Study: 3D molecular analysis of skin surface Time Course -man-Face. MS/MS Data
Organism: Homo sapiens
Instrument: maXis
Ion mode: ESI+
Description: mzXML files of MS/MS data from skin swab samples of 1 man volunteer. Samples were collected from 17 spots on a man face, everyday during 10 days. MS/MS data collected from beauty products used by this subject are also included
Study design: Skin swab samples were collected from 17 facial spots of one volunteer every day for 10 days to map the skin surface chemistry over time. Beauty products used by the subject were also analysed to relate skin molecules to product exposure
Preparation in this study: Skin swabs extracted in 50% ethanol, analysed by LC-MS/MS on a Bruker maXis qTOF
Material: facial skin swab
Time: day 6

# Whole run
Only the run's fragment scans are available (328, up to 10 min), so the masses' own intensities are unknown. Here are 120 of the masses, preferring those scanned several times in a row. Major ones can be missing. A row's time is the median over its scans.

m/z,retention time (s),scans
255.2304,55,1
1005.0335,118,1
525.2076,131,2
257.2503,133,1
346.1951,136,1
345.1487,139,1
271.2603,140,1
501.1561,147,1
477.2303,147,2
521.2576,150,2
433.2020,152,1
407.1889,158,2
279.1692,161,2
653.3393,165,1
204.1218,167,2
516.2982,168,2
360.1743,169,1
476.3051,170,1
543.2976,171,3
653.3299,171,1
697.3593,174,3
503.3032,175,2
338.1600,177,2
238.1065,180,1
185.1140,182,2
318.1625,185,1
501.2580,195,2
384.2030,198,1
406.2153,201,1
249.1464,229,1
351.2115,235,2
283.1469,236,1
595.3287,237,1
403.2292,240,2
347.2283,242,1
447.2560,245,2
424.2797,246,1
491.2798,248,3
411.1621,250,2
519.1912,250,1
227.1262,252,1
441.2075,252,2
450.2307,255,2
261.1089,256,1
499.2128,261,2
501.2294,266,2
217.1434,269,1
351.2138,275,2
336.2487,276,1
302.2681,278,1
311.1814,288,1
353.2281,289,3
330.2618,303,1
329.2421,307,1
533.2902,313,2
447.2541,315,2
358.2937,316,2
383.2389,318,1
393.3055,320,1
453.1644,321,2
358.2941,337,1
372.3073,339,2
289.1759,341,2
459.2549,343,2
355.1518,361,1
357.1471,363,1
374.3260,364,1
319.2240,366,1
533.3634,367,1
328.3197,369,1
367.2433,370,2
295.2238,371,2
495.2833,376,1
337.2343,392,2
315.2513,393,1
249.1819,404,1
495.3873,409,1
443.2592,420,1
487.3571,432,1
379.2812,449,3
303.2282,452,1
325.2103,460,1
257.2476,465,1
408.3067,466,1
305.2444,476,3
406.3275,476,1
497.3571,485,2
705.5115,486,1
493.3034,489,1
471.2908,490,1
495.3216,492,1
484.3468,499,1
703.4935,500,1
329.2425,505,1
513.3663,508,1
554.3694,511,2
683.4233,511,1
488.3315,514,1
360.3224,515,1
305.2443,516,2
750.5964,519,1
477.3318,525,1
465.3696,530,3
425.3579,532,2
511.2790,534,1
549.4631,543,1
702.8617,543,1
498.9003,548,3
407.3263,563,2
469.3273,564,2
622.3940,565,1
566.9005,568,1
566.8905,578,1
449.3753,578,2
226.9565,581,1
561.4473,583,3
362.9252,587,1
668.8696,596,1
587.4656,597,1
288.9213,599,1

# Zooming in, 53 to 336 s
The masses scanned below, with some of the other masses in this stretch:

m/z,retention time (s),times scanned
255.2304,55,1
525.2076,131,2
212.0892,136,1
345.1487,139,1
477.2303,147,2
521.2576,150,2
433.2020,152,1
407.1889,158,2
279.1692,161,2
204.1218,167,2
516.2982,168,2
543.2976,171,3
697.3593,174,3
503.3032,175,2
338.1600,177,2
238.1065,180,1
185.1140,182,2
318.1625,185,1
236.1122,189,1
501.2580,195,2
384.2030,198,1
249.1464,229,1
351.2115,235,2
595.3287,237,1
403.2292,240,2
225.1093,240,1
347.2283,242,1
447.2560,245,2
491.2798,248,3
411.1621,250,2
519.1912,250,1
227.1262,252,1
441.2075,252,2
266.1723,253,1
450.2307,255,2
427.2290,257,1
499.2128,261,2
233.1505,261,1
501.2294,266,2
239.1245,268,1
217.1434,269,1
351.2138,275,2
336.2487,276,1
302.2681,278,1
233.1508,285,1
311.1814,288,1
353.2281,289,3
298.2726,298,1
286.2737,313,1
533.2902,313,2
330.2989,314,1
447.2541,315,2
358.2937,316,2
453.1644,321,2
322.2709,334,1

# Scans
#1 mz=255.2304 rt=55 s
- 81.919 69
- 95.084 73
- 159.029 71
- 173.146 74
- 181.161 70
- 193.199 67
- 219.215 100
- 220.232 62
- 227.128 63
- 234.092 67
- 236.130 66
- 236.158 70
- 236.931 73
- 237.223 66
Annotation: Best ion formula, uncertain: C16H31O2+. This scan alone may not settle the call. Some main peaks are unassigned, so the spectrum may be mixed.

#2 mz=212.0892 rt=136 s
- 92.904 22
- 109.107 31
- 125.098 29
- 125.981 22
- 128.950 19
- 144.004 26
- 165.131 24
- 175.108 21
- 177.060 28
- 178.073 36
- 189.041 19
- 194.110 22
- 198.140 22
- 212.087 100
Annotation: Best ion formula, uncertain: C8H15NNaO4+. Another ion of the same compound would help confirm this. Some main peaks are unassigned, so the spectrum may be mixed.

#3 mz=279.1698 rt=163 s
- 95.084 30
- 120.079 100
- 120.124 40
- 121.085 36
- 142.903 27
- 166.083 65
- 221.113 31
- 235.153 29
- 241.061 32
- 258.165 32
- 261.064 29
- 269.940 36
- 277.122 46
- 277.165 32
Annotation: Best ion formula, uncertain: C15H23N2O3+. This scan alone may not settle the call. Some main peaks are unassigned, so the spectrum may be mixed.

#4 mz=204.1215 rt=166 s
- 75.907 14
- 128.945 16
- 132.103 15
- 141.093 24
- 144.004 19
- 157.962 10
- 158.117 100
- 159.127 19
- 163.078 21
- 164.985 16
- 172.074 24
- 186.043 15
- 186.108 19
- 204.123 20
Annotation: The ion is C9H18NO4+. This scan alone may not settle the call.

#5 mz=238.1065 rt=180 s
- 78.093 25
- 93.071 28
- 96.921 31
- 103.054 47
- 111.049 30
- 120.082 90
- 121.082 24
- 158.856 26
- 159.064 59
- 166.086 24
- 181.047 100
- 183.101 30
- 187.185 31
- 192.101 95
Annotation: Best ion formula, uncertain: C12H16NO4+. Some main peaks are unassigned, so the spectrum may be mixed.

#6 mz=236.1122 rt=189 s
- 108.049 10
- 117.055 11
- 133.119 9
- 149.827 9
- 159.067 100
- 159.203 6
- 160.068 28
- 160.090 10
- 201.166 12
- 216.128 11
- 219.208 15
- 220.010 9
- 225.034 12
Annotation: Best ion formula, uncertain: C9H18NO6+. Another ion of the same compound would help confirm this. Some main peaks are unassigned, so the spectrum may be mixed.

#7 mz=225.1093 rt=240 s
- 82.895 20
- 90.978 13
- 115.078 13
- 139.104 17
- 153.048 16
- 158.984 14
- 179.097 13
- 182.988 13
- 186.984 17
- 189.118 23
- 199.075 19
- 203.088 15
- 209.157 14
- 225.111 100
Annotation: Best ion formula, uncertain: C10H18NaO4+. Another ion of the same compound would help confirm this. Some main peaks are unassigned, so the spectrum may be mixed.

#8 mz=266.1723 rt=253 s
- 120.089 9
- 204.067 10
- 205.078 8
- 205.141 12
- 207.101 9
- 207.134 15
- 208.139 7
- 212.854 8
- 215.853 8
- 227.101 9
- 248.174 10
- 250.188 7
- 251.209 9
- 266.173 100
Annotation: Best ion formula, uncertain: C13H25NNaO3+. Another ion of the same compound would help confirm this.

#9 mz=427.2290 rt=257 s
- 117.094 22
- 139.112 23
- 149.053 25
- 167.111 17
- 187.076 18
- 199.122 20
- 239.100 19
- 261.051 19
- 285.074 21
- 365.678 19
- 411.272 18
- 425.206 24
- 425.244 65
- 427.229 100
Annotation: Best ion formula, uncertain: C21H34F2NaO5+. Another ion of the same compound would help confirm this. Some main peaks are unassigned, so the spectrum may be mixed.

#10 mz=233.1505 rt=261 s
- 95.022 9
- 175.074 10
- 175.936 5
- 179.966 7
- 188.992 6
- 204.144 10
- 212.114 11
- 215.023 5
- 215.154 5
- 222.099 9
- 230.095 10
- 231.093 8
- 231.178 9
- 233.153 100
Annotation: Best ion formula, uncertain: C13H22NaO2+. Another ion of the same compound would help confirm this.

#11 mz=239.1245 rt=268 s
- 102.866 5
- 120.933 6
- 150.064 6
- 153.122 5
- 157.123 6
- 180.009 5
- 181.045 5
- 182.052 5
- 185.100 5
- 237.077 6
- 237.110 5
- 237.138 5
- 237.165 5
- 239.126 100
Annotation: Best ion formula, uncertain: C11H20NaO4+. Another ion of the same compound would help confirm this.

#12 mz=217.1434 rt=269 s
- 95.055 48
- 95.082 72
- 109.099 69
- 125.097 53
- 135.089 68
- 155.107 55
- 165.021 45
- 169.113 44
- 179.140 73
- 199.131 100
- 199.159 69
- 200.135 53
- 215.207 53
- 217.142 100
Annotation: The ion is C11H21O4+. This scan alone may not settle the call. Some main peaks are unassigned, so the spectrum may be mixed.

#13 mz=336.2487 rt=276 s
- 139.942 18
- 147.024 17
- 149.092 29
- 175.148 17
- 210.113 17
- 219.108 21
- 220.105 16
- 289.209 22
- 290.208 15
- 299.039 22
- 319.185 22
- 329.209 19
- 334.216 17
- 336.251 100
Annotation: Best ion formula, uncertain: C18H35NNaO3+. Another ion of the same compound would help confirm this.

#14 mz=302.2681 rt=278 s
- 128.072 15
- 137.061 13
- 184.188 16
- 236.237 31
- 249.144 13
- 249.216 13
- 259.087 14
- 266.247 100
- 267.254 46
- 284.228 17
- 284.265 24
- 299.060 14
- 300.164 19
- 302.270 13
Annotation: Best ion formula, uncertain: C17H36NO3+.

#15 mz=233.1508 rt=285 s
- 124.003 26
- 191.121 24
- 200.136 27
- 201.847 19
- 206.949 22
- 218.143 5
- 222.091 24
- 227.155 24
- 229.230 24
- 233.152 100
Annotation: Best ion formula, uncertain: C13H22NaO2+. Another ion of the same compound would help confirm this. Some main peaks are unassigned, so the spectrum may be mixed.

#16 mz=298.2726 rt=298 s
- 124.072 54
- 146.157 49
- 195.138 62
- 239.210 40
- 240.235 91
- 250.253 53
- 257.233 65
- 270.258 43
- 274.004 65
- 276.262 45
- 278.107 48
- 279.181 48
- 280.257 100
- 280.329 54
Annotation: Best ion formula, uncertain: C18H36NO2+. Some main peaks are unassigned, so the spectrum may be mixed.

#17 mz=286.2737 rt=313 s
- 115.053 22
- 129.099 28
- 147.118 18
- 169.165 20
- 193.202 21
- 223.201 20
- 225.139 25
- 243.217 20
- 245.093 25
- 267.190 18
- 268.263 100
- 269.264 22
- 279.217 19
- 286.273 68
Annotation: Best ion formula, uncertain: C17H36NO2+.

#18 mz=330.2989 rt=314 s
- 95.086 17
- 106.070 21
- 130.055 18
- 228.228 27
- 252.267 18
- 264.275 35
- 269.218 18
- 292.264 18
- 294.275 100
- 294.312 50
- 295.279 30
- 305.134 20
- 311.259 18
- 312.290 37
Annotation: Best ion formula, uncertain: C19H40NO3+. This scan alone may not settle the call. Some main peaks are unassigned, so the spectrum may be mixed.

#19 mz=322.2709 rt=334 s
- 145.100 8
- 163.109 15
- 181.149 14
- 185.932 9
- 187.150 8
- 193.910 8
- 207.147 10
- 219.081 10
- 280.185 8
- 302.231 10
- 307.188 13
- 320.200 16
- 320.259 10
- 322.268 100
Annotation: The ion is C18H37NNaO2+. Another ion of the same compound would help confirm this.

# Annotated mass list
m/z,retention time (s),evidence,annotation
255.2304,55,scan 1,tentatively C16H31O2+ (the spectrum may be mixed)
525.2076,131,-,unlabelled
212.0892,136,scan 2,tentatively C8H15NNaO4+ (the spectrum may be mixed)
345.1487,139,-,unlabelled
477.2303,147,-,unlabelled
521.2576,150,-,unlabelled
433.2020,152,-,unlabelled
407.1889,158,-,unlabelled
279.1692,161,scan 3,tentatively C15H23N2O3+ (the spectrum may be mixed)
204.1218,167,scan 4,probably C9H18NO4+
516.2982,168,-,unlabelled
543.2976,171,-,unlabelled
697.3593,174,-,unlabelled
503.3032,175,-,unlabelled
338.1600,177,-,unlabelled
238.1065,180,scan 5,tentatively C12H16NO4+ (the spectrum may be mixed)
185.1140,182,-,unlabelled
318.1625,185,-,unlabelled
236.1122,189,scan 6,tentatively C9H18NO6+ (the spectrum may be mixed)
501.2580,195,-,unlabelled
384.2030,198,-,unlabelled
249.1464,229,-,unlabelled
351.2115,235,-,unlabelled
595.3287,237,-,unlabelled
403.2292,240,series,"probably a PEG-type polymer or detergent, in a series with steps of C2H4O"
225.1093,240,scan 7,tentatively C10H18NaO4+ (the spectrum may be mixed)
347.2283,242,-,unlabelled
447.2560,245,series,"probably a PEG-type polymer or detergent, in a series with steps of C2H4O"
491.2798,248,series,"probably a PEG-type polymer or detergent, in a series with steps of C2H4O"
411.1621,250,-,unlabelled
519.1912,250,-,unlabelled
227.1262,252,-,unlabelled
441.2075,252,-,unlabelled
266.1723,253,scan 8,tentatively C13H25NNaO3+
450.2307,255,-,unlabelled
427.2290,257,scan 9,tentatively C21H34F2NaO5+ (the spectrum may be mixed)
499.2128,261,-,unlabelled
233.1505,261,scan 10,tentatively C13H22NaO2+
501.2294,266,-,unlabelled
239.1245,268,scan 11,tentatively C11H20NaO4+
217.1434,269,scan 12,probably C11H21O4+ (the spectrum may be mixed)
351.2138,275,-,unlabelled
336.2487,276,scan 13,tentatively C18H35NNaO3+
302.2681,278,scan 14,tentatively C17H36NO3+
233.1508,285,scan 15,tentatively C13H22NaO2+ (the spectrum may be mixed)
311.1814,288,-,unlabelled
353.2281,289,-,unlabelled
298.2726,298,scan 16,tentatively C18H36NO2+ (the spectrum may be mixed)
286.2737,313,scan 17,tentatively C17H36NO2+
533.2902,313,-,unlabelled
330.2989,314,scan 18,tentatively C19H40NO3+ (the spectrum may be mixed)
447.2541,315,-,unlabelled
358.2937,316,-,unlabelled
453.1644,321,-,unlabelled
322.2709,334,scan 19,probably C18H37NNaO2+